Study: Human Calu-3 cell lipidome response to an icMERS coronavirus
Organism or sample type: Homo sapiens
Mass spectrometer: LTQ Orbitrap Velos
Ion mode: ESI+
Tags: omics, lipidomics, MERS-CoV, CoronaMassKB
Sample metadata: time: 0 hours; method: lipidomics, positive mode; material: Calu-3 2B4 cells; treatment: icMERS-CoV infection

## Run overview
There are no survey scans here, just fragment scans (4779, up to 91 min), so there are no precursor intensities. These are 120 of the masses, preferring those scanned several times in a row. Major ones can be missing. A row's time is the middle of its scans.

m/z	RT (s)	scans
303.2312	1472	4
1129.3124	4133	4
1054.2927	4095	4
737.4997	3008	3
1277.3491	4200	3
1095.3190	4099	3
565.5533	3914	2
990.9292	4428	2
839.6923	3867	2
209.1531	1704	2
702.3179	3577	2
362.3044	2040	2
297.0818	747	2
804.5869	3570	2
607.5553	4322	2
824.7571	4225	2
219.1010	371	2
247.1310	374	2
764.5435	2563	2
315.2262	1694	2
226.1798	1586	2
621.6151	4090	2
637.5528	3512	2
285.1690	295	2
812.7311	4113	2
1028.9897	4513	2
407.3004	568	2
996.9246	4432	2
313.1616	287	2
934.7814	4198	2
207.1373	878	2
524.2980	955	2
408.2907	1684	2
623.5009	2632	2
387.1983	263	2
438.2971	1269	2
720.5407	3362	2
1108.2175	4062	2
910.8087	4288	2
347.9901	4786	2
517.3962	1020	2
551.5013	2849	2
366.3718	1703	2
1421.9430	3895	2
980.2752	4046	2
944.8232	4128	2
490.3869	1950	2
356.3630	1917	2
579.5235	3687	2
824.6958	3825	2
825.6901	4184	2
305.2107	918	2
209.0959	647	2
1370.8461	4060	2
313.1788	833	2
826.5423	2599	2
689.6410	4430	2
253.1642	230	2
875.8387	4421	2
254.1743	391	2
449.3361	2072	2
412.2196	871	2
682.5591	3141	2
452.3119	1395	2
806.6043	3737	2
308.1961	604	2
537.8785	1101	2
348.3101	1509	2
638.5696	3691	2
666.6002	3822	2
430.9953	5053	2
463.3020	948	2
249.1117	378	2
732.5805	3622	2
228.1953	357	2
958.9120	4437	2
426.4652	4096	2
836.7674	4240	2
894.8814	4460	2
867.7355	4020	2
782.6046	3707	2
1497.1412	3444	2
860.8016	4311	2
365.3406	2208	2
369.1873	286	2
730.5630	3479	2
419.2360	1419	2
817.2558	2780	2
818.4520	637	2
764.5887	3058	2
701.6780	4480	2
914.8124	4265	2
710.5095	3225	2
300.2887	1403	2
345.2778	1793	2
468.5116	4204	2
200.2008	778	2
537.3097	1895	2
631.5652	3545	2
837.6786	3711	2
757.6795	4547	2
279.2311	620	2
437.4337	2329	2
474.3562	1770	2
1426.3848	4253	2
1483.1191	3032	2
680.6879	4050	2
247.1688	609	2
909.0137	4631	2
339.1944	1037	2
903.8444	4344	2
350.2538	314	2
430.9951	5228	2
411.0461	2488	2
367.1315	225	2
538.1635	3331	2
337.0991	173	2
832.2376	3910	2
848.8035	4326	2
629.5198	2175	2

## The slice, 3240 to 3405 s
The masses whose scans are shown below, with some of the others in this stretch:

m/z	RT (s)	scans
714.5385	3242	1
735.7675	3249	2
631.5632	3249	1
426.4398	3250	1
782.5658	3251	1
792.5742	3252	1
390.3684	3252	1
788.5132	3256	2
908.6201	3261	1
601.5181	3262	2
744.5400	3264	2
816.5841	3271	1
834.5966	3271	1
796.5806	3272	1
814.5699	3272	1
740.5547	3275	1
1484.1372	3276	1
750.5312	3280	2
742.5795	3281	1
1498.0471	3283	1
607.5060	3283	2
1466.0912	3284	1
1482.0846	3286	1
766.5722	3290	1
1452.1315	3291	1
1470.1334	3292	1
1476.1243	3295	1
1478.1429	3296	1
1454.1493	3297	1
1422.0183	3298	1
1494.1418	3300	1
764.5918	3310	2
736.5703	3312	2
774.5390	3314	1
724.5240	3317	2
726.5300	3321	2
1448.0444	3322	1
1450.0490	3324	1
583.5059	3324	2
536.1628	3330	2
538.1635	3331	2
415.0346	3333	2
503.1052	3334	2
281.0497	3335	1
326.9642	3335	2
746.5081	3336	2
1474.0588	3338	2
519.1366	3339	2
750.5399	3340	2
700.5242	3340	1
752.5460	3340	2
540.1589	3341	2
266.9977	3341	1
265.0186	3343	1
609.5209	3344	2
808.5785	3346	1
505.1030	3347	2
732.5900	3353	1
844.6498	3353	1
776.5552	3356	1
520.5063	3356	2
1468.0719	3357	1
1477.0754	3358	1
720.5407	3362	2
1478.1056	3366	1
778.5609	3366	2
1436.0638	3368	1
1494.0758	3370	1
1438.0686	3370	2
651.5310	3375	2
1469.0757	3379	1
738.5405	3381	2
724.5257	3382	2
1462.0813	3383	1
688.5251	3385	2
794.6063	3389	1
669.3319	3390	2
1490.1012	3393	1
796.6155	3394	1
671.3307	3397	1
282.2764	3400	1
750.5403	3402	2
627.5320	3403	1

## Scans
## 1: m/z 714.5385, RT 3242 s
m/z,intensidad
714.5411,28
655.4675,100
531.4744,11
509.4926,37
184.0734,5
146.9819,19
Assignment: Likely the lipid PC O-30:0 (C38H78NO7P, [M+Na]+).
Annotated peaks:
  146.9819 C2H5NaO4P+
  509.4926 C33H65O3+
  531.4744 C33H64NaO3+ (C5H14NO4P lost)
  655.4675 C35H69NaO7P+ (C3H9N lost)
  714.5411 precursor

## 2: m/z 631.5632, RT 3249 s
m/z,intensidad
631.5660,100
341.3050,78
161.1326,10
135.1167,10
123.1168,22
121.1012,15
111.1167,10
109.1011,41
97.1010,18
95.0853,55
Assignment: Likely formula C41H76O5 ([M+H-H2O]+, ion C41H75O4+). Likely class: Glycerolipids.
Annotated peaks:
  95.0853 C7H11+
  97.1010 C7H13+
  109.1011 C8H13+
  111.1167 C8H15+
  121.1012 C9H13+
  123.1168 C9H15+
  135.1167 C10H15+
  161.1326 C12H17+
  341.3050 C21H41O3+
  631.5660 precursor

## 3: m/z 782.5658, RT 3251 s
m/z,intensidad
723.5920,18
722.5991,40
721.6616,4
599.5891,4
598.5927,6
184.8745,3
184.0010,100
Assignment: Best ion formula, uncertain: C44H81NO8P+.
Annotated peaks:
  184.0010 C3H7NO6P+
  598.5927 C41H76NO+ (C3H5O7P lost)

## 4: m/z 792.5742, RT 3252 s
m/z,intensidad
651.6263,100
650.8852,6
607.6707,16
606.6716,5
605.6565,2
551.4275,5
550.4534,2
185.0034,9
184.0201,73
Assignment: Best ion formula, uncertain: C42H83NO10P+. Much of the strong signal is not assigned to this ion.

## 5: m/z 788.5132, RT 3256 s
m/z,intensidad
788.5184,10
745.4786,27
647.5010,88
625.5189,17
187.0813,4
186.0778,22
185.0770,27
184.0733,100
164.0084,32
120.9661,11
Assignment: Best ion formula, uncertain: C43H76NNaO8P+.
Annotated peaks:
  164.0084 C2H8NNaO4P+
  647.5010 C41H68NaO4+ (C2H8NO4P lost)
  745.4786 C41H71NaO8P+ (C2H5N lost)
  788.5184 precursor

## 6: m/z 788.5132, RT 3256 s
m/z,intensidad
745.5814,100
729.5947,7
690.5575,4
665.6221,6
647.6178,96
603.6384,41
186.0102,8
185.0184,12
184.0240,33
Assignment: Best ion formula, uncertain: C43H76NNaO8P+. This scan alone may not settle the call. Much of the strong signal is not assigned to this ion.

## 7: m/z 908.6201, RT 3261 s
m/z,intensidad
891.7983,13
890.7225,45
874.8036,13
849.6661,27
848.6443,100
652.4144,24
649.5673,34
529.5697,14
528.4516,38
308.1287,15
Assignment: Best ion formula, uncertain: C47H91NO13P+.

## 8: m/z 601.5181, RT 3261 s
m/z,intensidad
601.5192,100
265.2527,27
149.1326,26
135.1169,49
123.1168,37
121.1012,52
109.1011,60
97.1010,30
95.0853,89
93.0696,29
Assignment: Likely formula C39H70O5 ([M+H-H2O]+, ion C39H69O4+).
Annotated peaks:
  93.0696 C7H9+
  95.0853 C7H11+
  97.1010 C7H13+
  109.1011 C8H13+
  121.1012 C9H13+
  123.1168 C9H15+
  135.1169 C10H15+
  149.1326 C11H17+
  265.2527 C18H33O+
  601.5192 precursor

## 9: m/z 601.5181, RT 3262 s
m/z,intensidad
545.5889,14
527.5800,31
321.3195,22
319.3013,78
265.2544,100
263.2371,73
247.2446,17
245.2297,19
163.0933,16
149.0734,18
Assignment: Best ion formula, uncertain: C39H69O4+.

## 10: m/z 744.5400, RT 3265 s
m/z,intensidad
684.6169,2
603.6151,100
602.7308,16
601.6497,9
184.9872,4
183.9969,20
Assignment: Best ion formula, uncertain: C41H77NO8P+. The selected precursor is its M+2 isotope peak.

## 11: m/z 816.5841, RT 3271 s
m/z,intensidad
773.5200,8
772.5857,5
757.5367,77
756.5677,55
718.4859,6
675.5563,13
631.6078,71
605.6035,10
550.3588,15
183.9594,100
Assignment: Best ion formula, uncertain: C46H84NNaO7P+. Another ion of the same compound would help confirm this.
Annotated peaks:
  605.6035 C44H77+
  631.6078 C45H77N+•
  756.5677 C44H80NNaO5P+ (C2H4O2 lost)
  757.5367 C43H77NNaO6P+•

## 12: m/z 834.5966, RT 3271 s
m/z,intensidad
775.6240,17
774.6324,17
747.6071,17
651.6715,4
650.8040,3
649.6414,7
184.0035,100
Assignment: Tentatively the lipid PC 40:6 (C48H84NO8P, [M+H]+). This scan alone may not settle the call.
Annotated peaks:
  747.6071 C46H84O5P+ (C2HNO3 lost)

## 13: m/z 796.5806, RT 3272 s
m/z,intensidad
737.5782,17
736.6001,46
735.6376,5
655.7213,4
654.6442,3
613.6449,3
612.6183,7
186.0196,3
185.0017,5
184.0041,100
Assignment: Best ion formula, uncertain: C45H83NO8P+. This scan alone may not settle the call.

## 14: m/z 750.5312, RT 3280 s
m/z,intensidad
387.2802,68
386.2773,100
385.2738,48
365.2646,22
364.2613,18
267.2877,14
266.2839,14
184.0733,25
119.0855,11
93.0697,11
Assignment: Small ions: 119.0855 C9H11+, 93.0697 C7H9+.

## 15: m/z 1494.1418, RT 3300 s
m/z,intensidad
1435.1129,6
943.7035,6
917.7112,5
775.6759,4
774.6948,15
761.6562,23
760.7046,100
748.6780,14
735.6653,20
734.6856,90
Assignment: Best ion formula, uncertain: C80H164N2NaO16P2+. Another ion of the same compound would help confirm this. Much of the strong signal is not assigned to this ion.

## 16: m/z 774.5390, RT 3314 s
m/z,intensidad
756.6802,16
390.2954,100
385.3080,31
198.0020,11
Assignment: Best ion formula, uncertain: C45H77NO7P+. This scan alone may not settle the call.

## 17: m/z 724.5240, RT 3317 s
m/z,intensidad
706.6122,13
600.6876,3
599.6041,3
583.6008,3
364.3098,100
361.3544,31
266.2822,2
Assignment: Tentatively the lipid PE 36:3 (C41H76NO8P, [M+H-H2O]+). This scan alone may not settle the call.

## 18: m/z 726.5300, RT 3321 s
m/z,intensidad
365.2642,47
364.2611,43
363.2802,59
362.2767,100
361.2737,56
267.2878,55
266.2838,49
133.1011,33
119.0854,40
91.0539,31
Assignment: Small ions: 133.1011 C10H13+, 119.0854 C9H11+, 91.0539 C7H7+. Often a marker: 91.0539 (benzyl or tropylium); isomers are possible.

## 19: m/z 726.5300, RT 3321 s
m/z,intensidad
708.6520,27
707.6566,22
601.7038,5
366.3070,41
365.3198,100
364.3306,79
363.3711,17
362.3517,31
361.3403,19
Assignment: Best ion formula, uncertain: C41H75NO7P+. The selected precursor is its M+2 isotope peak.

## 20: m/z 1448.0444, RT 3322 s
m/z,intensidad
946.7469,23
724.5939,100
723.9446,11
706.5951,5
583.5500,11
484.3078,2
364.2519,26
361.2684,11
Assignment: Ion formula C82H149N2O14P2+; adduct and structure open. Another ion of the same compound would help confirm this. Much of the strong signal is not assigned to this ion.

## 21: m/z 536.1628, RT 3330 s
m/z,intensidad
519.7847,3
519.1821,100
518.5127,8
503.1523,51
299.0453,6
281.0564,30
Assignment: Likely siloxane background ion. This scan alone may not settle the call.

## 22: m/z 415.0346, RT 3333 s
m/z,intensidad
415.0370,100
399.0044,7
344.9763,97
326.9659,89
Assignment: Likely inorganic or metal-containing ion.

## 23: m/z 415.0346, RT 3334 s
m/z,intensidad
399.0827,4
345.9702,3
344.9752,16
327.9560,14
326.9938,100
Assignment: Likely inorganic or metal-containing ion. This scan alone may not settle the call.

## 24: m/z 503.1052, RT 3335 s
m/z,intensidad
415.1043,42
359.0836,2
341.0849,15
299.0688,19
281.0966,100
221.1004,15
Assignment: Likely siloxane background ion. This scan alone may not settle the call.

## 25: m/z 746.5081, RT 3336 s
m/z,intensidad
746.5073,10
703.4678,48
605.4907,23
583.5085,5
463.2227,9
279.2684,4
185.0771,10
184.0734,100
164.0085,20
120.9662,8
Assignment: Best ion formula, uncertain: C41H74NNaO7P+. Likely class: Glycerophospholipids. This scan alone may not settle the call.
Annotated peaks:
  164.0085 C2H8NNaO4P+
  279.2684 C19H35O+
  463.2227 C23H37NaO6P+
  703.4678 C39H69NaO7P+ (C2H5N lost)
  746.5073 precursor

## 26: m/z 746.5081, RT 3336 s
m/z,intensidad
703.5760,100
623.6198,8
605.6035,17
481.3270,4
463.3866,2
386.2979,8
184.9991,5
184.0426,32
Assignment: Best ion formula, uncertain: C41H74NNaO7P+. This scan alone may not settle the call. Much of the strong signal is not assigned to this ion.

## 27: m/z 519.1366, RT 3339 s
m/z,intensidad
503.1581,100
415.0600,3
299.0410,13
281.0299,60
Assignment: Likely siloxane background ion. This scan alone may not settle the call.

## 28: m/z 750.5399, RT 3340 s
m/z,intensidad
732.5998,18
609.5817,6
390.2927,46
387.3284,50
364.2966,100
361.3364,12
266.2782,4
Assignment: Ion formula C43H77NO7P+; adduct and structure open. This scan alone may not settle the call.
Annotated peaks:
  364.2966 C19H43NO3P+

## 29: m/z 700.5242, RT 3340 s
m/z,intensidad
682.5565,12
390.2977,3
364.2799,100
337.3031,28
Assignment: Ion formula C39H75NO7P+; adduct and structure open. This scan alone may not settle the call.

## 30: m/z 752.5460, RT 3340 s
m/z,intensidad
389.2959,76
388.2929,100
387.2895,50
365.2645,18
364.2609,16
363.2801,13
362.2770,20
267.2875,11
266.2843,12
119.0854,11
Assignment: Small ions: 119.0854 C9H11+.

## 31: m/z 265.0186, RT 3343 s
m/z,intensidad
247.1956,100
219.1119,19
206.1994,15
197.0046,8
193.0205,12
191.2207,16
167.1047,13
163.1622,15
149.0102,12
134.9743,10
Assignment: Likely inorganic or metal-containing ion. This scan alone may not settle the call.

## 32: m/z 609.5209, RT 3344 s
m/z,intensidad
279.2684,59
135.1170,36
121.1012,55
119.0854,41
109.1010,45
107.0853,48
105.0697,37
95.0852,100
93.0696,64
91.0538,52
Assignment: Formula candidates: C41H69O3+, score 0.69. Top candidate: [M+H]+ of C41H68O3. Under C41H69O3+: fragments: 279.2684 C19H35O+, 135.1170 C10H15+, 121.1012 C9H13+, 119.0854 C9H11+, 109.1010 C8H13+, 107.0853 C8H11+, 105.0697 C8H9+, 95.0852 C7H11+, 93.0696 C7H9+, 91.0538 C7H7+.

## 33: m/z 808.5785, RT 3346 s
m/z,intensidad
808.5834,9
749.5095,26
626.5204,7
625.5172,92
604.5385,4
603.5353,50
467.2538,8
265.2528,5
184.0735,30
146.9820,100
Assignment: Ion formula C44H84NNaO8P+; adduct and structure open. Likely class: Glycerophospholipids.
Annotated peaks:
  146.9820 C2H5NaO4P+
  265.2528 C18H33O+
  467.2538 C23H41NaO6P+
  749.5095 C41H75NaO8P+ (C3H9N lost)
  808.5834 precursor

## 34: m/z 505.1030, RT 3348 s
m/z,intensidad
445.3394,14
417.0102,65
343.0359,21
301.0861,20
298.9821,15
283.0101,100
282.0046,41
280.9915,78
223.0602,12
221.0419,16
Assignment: Likely siloxane background ion. This scan alone may not settle the call.

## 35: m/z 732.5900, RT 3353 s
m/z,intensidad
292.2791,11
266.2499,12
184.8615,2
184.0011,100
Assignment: Best ion formula, uncertain: C41H83NO7P+. This scan alone may not settle the call.
Annotated peaks:
  184.0011 C3H7NO6P+

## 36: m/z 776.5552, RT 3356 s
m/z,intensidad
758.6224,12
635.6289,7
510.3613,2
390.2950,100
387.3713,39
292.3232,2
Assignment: Best ion formula, uncertain: C45H79NO7P+. This scan alone may not settle the call.

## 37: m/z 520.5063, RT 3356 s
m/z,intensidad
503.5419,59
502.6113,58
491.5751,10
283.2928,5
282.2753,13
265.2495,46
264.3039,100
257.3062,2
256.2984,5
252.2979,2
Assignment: Best ion formula, uncertain: C34H66NO2+. Much of the strong signal is not assigned to this ion.

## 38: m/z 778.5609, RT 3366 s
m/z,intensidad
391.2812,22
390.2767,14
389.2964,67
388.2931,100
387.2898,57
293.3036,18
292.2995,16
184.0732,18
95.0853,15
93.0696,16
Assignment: Small ions: 95.0853 C7H11+, 93.0696 C7H9+.

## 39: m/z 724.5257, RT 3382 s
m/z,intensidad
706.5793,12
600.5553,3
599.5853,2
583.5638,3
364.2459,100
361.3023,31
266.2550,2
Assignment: Best ion formula, uncertain: C41H75NO7P+.

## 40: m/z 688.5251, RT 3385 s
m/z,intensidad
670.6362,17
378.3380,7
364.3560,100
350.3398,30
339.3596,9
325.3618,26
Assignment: Likely formula C38H74NO7P ([M+H]+, ion C38H75NO7P+). This scan alone may not settle the call.
Annotated peaks:
  364.3560 C24H46NO+
  378.3380 C24H44NO2+

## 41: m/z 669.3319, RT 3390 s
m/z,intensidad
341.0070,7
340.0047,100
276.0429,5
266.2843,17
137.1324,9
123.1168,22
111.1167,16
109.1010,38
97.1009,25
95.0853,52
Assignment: Small ions: 137.1324 C10H17+, 123.1168 C9H15+, 111.1167 C8H15+, 109.1010 C8H13+, 97.1009 C7H13+, 95.0853 C7H11+.

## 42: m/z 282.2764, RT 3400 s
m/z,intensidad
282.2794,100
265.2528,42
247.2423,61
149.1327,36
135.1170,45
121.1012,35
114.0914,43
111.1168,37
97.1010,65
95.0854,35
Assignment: Tentatively the lipid FA 18:1 amide (C18H35NO, [M+H]+).
Annotated peaks:
  95.0854 C7H11+ (C11H25NO lost)
  97.1010 C7H13+ (C11H23NO lost)
  111.1168 C8H15+ (C10H21NO lost)
  114.0914 C6H12NO+ (C12H24 lost)
  121.1012 C9H13+
  135.1170 C10H15+
  149.1327 C11H17+
  247.2423 C18H31+ (H2O + NH3 lost)
  265.2528 C18H33O+ (NH3 lost)
  282.2794 precursor

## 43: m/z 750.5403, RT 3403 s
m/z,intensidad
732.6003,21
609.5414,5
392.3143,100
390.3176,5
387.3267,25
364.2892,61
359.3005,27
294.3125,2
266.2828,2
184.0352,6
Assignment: Best ion formula, uncertain: C43H77NO7P+. This scan alone may not settle the call.
Annotated peaks:
  387.3267 C26H43O2+
  390.3176 C28H40N+
  392.3143 C24H42NO3+

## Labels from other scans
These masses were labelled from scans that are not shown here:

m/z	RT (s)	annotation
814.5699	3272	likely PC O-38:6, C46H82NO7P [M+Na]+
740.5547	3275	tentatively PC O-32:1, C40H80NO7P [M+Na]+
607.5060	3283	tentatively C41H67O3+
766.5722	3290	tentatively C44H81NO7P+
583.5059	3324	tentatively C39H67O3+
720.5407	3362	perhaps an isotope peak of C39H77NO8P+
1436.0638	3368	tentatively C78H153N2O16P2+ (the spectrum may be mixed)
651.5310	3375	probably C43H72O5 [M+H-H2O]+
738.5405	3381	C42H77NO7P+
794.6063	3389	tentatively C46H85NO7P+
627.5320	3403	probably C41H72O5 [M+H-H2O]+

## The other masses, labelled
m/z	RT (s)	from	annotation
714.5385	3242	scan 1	likely PC O-30:0, C38H78NO7P [M+Na]+
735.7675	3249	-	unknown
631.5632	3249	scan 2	probably C41H76O5 [M+H-H2O]+
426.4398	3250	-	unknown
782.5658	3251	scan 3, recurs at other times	tentatively C44H81NO8P+ (perhaps background, or a peak's tail)
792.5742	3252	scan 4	tentatively C42H83NO10P+ (the spectrum may be mixed)
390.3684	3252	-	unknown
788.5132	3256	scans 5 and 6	tentatively C43H76NNaO8P+
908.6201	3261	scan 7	tentatively C47H91NO13P+
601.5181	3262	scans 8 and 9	probably C39H70O5 [M+H-H2O]+
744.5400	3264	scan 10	perhaps an isotope peak of C41H77NO8P+
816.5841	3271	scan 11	tentatively C46H84NNaO7P+
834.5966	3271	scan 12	tentatively PC 40:6, C48H84NO8P [M+H]+
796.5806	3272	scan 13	tentatively C45H83NO8P+
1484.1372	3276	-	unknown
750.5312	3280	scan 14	unknown
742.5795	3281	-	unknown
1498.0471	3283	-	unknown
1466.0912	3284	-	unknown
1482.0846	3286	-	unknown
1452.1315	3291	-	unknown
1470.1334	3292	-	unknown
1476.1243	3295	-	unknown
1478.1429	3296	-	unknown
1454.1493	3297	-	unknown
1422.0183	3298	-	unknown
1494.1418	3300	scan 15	tentatively C80H164N2NaO16P2+ (the spectrum may be mixed)
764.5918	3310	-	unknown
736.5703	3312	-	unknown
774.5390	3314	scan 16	tentatively C45H77NO7P+
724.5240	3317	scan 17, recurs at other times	tentatively PE 36:3, C41H76NO8P [M+H-H2O]+ (perhaps background, or a peak's tail)
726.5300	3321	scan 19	perhaps an isotope peak of C41H75NO7P+
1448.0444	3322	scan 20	probably C82H149N2O14P2+ (the spectrum may be mixed)
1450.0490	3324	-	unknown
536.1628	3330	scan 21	probably a siloxane background ion
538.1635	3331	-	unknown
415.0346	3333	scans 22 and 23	probably an inorganic or metal-containing ion
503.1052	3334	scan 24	probably a siloxane background ion
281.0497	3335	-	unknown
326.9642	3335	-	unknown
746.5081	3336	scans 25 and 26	tentatively C41H74NNaO7P+
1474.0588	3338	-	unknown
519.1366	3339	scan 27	probably a siloxane background ion
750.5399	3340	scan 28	probably C43H77NO7P+
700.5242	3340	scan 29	probably C39H75NO7P+
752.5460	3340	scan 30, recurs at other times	unknown (perhaps background, or a peak's tail)
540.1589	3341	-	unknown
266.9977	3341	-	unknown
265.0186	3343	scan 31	probably an inorganic or metal-containing ion
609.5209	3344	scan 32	unknown
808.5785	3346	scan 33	C44H84NNaO8P+
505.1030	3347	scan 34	probably a siloxane background ion
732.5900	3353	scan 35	tentatively C41H83NO7P+
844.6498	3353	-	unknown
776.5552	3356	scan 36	tentatively C45H79NO7P+
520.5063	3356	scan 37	tentatively C34H66NO2+ (the spectrum may be mixed)
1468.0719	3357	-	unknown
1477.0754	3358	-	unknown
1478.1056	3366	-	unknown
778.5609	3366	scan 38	unknown
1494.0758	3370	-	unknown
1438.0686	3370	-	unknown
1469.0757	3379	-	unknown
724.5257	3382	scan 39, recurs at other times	tentatively C41H75NO7P+ (perhaps background, or a peak's tail)
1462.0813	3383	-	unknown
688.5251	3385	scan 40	probably C38H74NO7P [M+H]+
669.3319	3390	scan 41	unknown
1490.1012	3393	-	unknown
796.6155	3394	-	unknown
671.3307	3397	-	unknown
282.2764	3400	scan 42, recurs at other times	tentatively FA 18:1 amide, C18H35NO [M+H]+, usually a lab contaminant (perhaps background, or a peak's tail)
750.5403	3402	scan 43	tentatively C43H77NO7P+